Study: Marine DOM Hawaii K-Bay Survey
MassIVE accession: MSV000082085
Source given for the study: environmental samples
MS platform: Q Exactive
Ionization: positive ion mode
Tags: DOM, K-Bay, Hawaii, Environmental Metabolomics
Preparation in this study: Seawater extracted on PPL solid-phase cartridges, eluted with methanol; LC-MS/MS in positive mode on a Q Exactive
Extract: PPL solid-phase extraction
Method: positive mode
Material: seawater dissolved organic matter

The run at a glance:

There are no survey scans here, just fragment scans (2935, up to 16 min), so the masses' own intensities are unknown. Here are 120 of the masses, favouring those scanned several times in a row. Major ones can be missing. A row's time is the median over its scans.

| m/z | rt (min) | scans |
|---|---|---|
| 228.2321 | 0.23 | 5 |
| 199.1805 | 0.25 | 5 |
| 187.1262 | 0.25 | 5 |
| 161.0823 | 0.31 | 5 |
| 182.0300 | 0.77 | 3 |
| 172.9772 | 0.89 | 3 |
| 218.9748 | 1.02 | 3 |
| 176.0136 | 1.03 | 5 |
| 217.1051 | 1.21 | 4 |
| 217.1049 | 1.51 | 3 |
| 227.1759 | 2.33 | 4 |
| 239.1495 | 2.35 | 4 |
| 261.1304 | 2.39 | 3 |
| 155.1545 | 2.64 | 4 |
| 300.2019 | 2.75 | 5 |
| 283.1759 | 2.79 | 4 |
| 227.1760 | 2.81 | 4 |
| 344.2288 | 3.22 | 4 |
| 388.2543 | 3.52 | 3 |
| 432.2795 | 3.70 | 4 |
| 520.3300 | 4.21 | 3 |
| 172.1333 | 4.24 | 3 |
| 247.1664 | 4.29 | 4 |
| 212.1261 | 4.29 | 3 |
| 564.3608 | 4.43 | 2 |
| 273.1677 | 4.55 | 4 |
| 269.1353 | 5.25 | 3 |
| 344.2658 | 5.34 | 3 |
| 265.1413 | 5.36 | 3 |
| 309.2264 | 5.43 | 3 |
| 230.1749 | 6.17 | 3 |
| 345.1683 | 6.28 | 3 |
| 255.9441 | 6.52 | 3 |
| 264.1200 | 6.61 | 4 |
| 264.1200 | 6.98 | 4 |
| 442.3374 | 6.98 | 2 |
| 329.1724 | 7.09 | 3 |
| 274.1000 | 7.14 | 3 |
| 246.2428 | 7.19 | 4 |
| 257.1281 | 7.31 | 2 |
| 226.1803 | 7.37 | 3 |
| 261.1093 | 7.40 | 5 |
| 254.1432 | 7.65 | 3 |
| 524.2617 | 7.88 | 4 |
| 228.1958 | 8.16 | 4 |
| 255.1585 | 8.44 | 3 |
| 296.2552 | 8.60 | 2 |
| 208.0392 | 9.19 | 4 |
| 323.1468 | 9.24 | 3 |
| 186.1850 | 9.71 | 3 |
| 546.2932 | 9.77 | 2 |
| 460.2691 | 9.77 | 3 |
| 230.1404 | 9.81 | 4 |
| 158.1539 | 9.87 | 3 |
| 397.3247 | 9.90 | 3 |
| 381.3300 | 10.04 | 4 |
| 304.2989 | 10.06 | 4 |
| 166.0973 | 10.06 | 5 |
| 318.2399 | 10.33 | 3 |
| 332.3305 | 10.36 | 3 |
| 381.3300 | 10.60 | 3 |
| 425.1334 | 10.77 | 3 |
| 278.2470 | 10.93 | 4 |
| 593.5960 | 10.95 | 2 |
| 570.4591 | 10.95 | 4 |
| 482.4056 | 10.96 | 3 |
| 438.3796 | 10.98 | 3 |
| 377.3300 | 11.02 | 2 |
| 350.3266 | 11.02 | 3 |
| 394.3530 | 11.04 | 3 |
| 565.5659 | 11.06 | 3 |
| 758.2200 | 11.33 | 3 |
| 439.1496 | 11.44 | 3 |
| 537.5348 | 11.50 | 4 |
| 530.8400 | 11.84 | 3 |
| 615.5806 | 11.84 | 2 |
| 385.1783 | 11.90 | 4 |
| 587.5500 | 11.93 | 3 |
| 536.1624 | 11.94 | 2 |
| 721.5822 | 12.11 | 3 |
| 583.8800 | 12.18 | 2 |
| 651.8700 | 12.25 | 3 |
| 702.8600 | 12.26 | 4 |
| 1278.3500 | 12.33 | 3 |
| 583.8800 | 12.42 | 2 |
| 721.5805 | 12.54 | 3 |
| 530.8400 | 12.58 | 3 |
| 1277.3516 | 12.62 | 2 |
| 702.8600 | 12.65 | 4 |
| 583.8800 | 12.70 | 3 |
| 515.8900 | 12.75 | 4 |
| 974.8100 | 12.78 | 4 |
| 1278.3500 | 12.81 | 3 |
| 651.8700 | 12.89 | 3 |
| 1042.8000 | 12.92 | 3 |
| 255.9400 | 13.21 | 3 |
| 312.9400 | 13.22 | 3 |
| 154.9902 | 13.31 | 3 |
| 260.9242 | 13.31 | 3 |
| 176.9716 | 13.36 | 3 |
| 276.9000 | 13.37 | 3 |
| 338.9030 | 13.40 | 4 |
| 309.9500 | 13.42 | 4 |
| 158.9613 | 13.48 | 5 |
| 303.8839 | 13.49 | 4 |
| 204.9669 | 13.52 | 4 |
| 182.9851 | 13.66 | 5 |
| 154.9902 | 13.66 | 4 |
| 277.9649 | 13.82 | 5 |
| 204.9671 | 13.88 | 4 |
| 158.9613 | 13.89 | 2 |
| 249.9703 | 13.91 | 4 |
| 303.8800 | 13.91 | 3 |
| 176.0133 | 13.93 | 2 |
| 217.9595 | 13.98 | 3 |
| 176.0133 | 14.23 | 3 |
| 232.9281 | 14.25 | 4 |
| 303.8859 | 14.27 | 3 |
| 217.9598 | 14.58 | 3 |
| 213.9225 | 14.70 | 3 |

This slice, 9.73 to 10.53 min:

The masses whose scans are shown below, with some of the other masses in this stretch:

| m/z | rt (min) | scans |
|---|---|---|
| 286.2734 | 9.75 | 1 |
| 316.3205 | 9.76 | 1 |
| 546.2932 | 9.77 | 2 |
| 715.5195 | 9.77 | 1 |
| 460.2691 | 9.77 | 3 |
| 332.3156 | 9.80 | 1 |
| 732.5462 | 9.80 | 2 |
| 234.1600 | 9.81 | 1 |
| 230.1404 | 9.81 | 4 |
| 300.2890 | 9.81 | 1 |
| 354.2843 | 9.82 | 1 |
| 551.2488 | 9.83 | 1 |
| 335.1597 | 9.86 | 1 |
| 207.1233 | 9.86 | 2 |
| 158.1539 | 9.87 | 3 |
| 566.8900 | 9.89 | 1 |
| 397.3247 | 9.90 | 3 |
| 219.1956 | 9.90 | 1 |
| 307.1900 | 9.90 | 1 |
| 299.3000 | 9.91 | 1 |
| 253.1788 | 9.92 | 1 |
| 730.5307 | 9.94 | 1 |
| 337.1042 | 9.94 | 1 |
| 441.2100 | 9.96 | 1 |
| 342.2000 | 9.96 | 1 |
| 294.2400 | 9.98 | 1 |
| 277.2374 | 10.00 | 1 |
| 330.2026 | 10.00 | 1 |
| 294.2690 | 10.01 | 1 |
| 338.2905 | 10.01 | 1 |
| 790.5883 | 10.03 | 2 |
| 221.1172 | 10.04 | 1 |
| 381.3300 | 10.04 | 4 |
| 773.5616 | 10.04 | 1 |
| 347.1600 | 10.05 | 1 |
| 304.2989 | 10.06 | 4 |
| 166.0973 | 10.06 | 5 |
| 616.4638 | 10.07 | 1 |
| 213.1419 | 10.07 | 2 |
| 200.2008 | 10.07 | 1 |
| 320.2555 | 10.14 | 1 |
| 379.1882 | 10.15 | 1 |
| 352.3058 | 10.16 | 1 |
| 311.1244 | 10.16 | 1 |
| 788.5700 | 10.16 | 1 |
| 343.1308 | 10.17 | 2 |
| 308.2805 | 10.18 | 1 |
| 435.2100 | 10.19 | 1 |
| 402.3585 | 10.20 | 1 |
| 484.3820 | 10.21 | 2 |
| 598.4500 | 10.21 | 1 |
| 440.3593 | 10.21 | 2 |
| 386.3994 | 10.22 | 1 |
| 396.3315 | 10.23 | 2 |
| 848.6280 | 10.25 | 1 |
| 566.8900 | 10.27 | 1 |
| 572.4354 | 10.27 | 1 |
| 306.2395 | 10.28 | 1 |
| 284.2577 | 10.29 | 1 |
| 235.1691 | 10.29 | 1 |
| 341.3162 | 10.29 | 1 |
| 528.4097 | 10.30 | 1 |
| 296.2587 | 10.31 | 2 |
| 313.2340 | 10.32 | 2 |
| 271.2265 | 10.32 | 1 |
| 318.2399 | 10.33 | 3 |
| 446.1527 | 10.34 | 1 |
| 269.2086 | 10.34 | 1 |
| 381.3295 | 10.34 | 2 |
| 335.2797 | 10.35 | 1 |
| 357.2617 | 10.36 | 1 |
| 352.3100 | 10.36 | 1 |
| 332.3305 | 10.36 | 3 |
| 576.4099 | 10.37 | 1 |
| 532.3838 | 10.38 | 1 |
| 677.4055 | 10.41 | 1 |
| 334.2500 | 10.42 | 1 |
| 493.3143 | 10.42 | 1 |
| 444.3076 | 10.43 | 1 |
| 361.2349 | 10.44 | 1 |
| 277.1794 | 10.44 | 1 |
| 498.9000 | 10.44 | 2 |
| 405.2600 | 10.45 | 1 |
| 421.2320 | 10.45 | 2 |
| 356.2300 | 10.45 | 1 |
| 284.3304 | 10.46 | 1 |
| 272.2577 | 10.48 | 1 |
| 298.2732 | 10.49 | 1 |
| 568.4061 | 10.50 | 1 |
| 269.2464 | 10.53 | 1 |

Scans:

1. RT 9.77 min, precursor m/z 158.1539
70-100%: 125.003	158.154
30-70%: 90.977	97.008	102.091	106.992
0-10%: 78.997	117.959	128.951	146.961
Ion formula probably C9H20NO+. This scan alone may not settle the call. Much of the strong signal is not assigned to this ion.

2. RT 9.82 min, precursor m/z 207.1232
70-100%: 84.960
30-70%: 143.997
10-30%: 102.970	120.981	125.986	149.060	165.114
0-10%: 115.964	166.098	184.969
Ion formula probably C10H15N4O+. Another ion of the same compound would help confirm this. Much of the strong signal is not assigned to this ion.

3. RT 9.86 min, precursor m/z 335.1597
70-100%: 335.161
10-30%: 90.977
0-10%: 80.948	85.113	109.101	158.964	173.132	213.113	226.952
No annotation.

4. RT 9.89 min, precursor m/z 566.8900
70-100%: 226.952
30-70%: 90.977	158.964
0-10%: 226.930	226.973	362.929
Likely salt cluster ion.

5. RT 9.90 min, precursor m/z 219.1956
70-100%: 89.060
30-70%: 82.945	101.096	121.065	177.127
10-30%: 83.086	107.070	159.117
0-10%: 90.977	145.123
Tentatively 1-[2-(2-butoxyethoxy)ethoxy]butane, CCCCOCCOCCOCCCC (C12H26O3, [M+H]+). This scan alone may not settle the call.
Chance of each structure for C12H26O3 [M+H]+:
  1-[2-(2-butoxyethoxy)ethoxy]butane, CCCCOCCOCCOCCCC: 0.61
  something else: 0.39

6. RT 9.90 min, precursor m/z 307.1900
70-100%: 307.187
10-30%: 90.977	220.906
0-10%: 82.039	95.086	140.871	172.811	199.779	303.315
No annotation.

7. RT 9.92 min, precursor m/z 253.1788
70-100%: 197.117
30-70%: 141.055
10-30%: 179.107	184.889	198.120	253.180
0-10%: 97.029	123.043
C15H25O3+; most likely C15H24O3 as [M+H]+. No structure assigned.

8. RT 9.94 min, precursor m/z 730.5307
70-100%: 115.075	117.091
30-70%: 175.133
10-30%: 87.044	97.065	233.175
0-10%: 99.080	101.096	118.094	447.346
C36H76NO13+; most likely C36H72O13 as [M+NH4]+. No structure assigned.
Chance of each structure for C36H72O13 [M+NH4]+:
  CC(O)COC(C)COC(C)COC(C)COC(C)COC(C)COC(C)COC(C)COC(C)COC(C)COC(C)COCC1CO1 (in silico): 0.11
  something else: 0.89

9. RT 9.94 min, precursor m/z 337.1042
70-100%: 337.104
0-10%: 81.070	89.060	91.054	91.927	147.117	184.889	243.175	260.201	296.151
Ion formula probably C18H18NaO5+. The call may need more than this one scan.

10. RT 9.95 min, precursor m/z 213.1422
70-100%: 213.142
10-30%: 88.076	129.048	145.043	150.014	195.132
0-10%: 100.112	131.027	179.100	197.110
Mass differences fit H2O to 195.132.

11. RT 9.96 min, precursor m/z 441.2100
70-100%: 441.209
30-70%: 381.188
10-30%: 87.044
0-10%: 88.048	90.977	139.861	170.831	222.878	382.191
C20H34NaO9+; most likely C20H34O9 as [M+Na]+. No structure assigned. This scan alone may not settle the call.

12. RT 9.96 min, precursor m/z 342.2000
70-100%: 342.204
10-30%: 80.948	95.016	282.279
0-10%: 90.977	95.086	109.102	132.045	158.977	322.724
No confident match or formula.

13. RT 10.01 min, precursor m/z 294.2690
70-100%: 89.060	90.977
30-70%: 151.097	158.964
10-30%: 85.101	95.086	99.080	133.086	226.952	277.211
Unassigned.

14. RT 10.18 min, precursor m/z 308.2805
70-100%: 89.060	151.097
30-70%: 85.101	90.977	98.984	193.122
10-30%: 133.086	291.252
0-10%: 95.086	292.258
[M+NH4]+ of C16H34O4; a weak lead is 2-[2-(2-decoxyethoxy)ethoxy]ethanol, CCCCCCCCCCOCCOCCOCCO or something close to it.

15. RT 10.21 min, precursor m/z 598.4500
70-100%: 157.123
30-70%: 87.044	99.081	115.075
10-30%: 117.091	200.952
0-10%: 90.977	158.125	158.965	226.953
C30H64NO10+; most likely C30H60O10 as [M+NH4]+. No structure assigned.
Chance of each structure for C30H60O10 [M+NH4]+:
  CCC(C)(C)C(=O)OCC(C)OCC(C)OCC(C)OCC(C)OCC(C)OCC(C)OCC(C)OCC(C)O: 0.19
  C=CCOCC(C)OCC(C)OCC(C)OCC(C)OCC(C)OCC(C)OCC(C)OCC(C)OCC(C)O (in silico): 0.08
  C=CCOC(C)COC(C)COC(C)COC(C)COC(C)COC(C)COC(C)COC(C)COC(C)CO (in silico): 0.03
  something else: 0.70

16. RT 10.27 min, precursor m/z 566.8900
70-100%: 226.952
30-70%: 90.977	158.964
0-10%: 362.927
Likely salt cluster ion.

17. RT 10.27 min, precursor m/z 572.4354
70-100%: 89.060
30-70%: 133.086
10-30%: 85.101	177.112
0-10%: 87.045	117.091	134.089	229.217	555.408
[M+NH4]+ of C28H58O10; a weak lead is CCCCCCCCCCOCCOCCOCCOCCOCCOCCOCCOCCOCCO or something close to it.

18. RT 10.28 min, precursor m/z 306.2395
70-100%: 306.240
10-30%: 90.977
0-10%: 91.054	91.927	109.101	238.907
Ion formula C17H33NNaO2+; adduct and structure open. Another ion of the same compound would help confirm this.

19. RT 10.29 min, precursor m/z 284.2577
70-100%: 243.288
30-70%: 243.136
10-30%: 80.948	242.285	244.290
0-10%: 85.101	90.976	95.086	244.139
Ion formula probably C17H34NO2+. Much of the strong signal is not assigned to this ion.

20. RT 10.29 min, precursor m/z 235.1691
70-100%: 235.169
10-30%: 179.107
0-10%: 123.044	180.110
[M+H]+ of C15H22O2, probably 3,5-Ditert-butyl-4-hydroxybenzaldehyde, CC(C)(C)c1cc(C=O)cc(C(C)(C)C)c1O.
Chance of each structure for C15H22O2 [M+H]+:
  3,5-Ditert-butyl-4-hydroxybenzaldehyde, CC(C)(C)c1cc(C=O)cc(C(C)(C)C)c1O: 0.82
  3,5-Di-tert-butylsalicylaldehyde, CC(C)(C)c1cc(C=O)c(O)c(C(C)(C)C)c1: 0.05
  something else: 0.13

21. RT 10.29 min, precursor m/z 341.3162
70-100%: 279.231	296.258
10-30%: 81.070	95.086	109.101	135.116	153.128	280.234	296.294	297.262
Formula candidates: C20H41N2O2+, score 0.14. Mass differences fit CH3NO to 296.294, C2H7N to 296.258.

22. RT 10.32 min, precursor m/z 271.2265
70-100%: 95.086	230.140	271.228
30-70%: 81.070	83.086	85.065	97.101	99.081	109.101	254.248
C16H31O3+; most likely C16H30O3 as [M+H]+. No structure assigned.

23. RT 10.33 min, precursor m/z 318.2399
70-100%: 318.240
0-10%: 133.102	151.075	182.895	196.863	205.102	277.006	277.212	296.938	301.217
Ion formula C18H33NNaO2+; adduct and structure open. Another ion of the same compound would help confirm this.

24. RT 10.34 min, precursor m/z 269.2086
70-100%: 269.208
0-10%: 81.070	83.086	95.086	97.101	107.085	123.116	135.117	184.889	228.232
Ion formula probably C14H30NaO3+. Another ion of the same compound would help confirm this.

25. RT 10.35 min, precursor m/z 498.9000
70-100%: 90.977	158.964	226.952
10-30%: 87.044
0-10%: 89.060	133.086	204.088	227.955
Likely salt cluster ion.

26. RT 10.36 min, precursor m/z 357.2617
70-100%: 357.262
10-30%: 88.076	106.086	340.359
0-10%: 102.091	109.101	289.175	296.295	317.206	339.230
Ion formula C18H38NaO5+; adduct and structure open. Another ion of the same compound would help confirm this.

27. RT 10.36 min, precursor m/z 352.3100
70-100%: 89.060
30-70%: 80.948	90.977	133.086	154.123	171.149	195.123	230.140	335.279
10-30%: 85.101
Unknown.

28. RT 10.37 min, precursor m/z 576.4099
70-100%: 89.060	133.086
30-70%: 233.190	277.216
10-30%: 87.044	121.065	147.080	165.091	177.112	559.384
Tentatively Anapoe-X-114, CC(C)(C)CC(C)(C)c1ccc(OCCOCCOCCOCCOCCOCCOCCOCCO)cc1 (C30H54O9, [M+NH4]+).
Chance of each structure for C30H54O9 [M+NH4]+:
  Anapoe-X-114, CC(C)(C)CC(C)(C)c1ccc(OCCOCCOCCOCCOCCOCCOCCOCCO)cc1: 0.52
  CCCCCCCCc1ccc(OCCOCCOCCOCCOCCOCCOCCOCCO)cc1: 0.11
  something else: 0.37

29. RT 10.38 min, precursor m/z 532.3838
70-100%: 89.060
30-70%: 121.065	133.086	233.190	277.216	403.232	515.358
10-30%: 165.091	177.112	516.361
[M+NH4]+ of C28H50O8, probably CC(C)(C)CC(C)(C)c1ccc(OCCOCCOCCOCCOCCOCCOCCO)cc1. Class: Benzene and substituted derivatives.
Chance of each structure for C28H50O8 [M+NH4]+:
  CC(C)(C)CC(C)(C)c1ccc(OCCOCCOCCOCCOCCOCCOCCO)cc1: 0.77
  something else: 0.23

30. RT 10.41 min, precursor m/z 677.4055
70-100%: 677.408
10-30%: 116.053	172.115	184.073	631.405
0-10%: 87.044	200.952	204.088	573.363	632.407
Not annotated.

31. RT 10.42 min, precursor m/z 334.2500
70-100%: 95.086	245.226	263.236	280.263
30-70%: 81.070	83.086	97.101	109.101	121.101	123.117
Not annotated.

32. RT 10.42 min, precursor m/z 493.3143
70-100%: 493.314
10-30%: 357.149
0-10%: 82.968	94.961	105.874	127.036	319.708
Ion formula C26H46NaO7+; adduct and structure open. Another ion of the same compound would help confirm this.

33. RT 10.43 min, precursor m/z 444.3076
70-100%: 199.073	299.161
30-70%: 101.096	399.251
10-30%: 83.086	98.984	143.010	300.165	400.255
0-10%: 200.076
C20H47NO7P+; most likely C20H43O7P as [M+NH4]+. No structure assigned.
Chance of each structure for C20H43O7P [M+NH4]+:
  CCCCCCOCCOP(=O)(OCCOCCCC)OCCOCCCC (in silico): 0.10
  something else: 0.90

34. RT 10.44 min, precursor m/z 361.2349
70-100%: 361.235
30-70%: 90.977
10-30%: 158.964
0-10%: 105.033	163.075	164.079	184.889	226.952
Ion formula probably C20H34NaO4+. This scan alone may not settle the call.

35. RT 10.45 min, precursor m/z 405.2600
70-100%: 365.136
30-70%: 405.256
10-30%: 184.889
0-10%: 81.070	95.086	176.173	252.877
Ion formula probably C22H38NaO5+. This scan alone may not settle the call. Much of the strong signal is not assigned to this ion.

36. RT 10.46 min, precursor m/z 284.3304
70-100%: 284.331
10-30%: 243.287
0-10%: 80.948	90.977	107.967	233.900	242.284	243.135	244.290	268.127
Mass differences fit C3H6 to 242.284.

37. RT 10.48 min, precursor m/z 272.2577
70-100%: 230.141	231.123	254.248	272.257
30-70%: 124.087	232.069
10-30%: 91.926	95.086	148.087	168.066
Mass differences fit H2O to 254.248.

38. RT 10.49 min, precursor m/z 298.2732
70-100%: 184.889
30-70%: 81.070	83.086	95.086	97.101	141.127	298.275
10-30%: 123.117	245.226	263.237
Ion formula C18H36NO2+; adduct and structure open.

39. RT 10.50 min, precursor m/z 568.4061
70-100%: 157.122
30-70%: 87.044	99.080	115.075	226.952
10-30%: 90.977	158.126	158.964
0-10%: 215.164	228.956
C28H58NO10+; most likely C28H54O10 as [M+NH4]+. No structure assigned.

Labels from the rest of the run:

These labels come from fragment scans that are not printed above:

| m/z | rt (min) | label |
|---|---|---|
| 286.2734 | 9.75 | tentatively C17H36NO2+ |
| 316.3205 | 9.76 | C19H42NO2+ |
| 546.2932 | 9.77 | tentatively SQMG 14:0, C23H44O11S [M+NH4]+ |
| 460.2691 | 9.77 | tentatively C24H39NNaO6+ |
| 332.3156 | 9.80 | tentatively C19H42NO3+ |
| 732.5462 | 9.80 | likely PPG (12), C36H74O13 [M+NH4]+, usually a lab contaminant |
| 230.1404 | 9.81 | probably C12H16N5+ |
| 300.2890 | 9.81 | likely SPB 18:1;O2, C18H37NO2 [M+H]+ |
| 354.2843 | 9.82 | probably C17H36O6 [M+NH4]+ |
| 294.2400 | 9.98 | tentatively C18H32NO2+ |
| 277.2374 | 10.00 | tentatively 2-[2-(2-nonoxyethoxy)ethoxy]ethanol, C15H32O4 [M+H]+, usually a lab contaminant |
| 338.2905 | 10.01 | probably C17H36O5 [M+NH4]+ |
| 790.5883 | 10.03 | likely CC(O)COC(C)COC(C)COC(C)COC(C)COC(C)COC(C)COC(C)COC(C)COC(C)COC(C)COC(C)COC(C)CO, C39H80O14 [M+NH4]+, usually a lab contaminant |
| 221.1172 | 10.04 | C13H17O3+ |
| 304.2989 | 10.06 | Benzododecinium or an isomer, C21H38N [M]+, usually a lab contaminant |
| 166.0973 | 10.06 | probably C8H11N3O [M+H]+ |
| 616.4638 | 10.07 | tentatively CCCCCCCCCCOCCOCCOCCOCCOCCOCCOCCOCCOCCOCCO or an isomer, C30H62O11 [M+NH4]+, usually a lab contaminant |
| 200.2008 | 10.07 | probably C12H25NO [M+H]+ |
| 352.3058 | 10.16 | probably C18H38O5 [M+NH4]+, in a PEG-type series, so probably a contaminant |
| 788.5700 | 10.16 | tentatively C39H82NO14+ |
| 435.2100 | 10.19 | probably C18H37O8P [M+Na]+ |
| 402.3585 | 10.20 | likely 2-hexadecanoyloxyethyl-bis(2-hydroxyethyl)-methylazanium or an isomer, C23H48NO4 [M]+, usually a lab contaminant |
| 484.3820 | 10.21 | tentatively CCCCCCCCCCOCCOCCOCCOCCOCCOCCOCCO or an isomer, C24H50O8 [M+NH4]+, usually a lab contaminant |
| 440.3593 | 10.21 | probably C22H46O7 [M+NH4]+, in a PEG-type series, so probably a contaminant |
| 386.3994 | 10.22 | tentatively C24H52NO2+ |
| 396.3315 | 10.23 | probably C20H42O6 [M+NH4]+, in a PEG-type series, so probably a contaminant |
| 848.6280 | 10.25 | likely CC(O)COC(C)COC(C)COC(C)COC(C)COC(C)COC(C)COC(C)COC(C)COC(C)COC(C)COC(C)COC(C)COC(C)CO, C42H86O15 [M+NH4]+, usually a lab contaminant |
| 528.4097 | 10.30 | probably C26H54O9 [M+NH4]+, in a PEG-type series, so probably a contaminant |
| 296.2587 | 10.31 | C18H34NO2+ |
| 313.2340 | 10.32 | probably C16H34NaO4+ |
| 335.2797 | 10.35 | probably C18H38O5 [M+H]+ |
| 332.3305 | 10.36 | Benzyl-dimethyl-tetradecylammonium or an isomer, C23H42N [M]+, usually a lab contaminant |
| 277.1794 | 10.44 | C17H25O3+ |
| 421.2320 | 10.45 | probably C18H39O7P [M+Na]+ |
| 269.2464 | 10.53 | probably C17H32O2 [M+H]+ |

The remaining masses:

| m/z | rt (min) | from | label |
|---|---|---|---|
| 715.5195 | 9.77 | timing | probably [M+H]+ of the molecule that gives 732.5462 (likely PPG (12)), usually a lab contaminant |
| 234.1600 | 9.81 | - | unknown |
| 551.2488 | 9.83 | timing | probably [M+Na]+ of the molecule that gives 546.2932 (tentatively SQMG 14:0) |
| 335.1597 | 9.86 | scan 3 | unknown |
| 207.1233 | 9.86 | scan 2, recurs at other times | tentatively C10H15N4O+ (the spectrum may be mixed) (perhaps background, or a peak's tail) |
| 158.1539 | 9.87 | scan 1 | tentatively C9H20NO+ (the spectrum may be mixed) |
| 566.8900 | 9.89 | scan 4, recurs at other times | probably a salt cluster ion (perhaps background, or a peak's tail) |
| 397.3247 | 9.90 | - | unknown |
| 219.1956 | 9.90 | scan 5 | tentatively 1-[2-(2-butoxyethoxy)ethoxy]butane, C12H26O3 [M+H]+, usually a lab contaminant |
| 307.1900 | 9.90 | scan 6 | unknown |
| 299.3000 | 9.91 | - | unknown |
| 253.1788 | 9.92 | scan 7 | probably C15H24O3 [M+H]+ |
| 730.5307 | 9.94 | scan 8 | probably C36H72O13 [M+NH4]+ |
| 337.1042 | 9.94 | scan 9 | tentatively C18H18NaO5+ |
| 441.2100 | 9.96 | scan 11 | probably C20H34O9 [M+Na]+ |
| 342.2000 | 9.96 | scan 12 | unknown |
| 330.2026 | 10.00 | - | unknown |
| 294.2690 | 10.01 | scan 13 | unknown |
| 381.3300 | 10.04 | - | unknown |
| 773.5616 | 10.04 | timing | probably [M+H]+ of the molecule that gives 790.5883 (C39H80O14), usually a lab contaminant |
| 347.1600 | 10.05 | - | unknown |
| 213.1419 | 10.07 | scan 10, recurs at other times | unknown (perhaps background, or a peak's tail) |
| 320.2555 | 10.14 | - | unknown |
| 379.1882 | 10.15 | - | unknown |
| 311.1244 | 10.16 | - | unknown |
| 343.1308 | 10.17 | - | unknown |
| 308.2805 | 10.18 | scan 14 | tentatively 2-[2-(2-decoxyethoxy)ethoxy]ethanol or an isomer, C16H34O4 [M+NH4]+, usually a lab contaminant |
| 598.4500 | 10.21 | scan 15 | probably C30H60O10 [M+NH4]+ |
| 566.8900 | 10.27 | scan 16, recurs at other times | probably a salt cluster ion (perhaps background, or a peak's tail) |
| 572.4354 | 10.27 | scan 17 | tentatively CCCCCCCCCCOCCOCCOCCOCCOCCOCCOCCOCCOCCO or an isomer, C28H58O10 [M+NH4]+, usually a lab contaminant |
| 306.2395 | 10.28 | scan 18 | probably C17H33NNaO2+ |
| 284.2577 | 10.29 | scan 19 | tentatively C17H34NO2+ (the spectrum may be mixed) |
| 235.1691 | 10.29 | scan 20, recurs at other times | likely 3,5-Ditert-butyl-4-hydroxybenzaldehyde, C15H22O2 [M+H]+, usually a lab contaminant (perhaps background, or a peak's tail) |
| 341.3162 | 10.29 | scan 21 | unknown |
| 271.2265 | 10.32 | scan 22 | probably C16H30O3 [M+H]+ |
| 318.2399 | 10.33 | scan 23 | probably C18H33NNaO2+ |
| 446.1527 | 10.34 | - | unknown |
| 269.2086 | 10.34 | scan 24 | tentatively C14H30NaO3+ |
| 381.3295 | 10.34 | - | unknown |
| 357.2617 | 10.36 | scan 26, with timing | probably [M+Na]+ of the molecule that gives 335.2797 (C18H38O5) |
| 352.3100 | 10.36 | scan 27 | unknown |
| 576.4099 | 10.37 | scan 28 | tentatively Anapoe-X-114, C30H54O9 [M+NH4]+, usually a lab contaminant |
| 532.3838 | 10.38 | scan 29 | likely CC(C)(C)CC(C)(C)c1ccc(OCCOCCOCCOCCOCCOCCOCCO)cc1, C28H50O8 [M+NH4]+, usually a lab contaminant |
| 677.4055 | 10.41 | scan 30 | unknown |
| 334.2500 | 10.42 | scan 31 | unknown |
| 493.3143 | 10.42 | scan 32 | probably C26H46NaO7+ |
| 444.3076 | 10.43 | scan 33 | probably C20H43O7P [M+NH4]+ |
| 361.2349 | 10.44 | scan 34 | tentatively C20H34NaO4+ |
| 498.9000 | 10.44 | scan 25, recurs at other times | probably a salt cluster ion (perhaps background, or a peak's tail) |
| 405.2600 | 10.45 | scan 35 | tentatively C22H38NaO5+ (the spectrum may be mixed) |
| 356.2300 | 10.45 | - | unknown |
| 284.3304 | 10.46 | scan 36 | unknown |
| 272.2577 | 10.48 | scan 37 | unknown |
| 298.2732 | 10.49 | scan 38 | C18H36NO2+ |
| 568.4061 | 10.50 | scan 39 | probably C28H54O10 [M+NH4]+ |

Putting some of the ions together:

- At 9.77 min, 2 masses probably come from one molecule, tentatively SQMG 14:0 (C23H44O11S): 546.2932 [M+NH4]+ and 551.2488 [M+Na]+.
- At 9.80 min, 2 masses probably come from one molecule, likely PPG (12) (C36H74O13), usually a lab contaminant: 732.5462 [M+NH4]+ and 715.5195 [M+H]+.
- At 10.03 min, 2 masses probably come from one molecule, likely CC(O)COC(C)COC(C)COC(C)COC(C)COC(C)COC(C)COC(C)COC(C)COC(C)COC(C)COC(C)COC(C)CO (C39H80O14), usually a lab contaminant: 790.5883 [M+NH4]+ and 773.5616 [M+H]+.
- At 10.35 min, 2 masses probably come from one molecule, C18H38O5: 335.2797 [M+H]+ and 357.2617 [M+Na]+.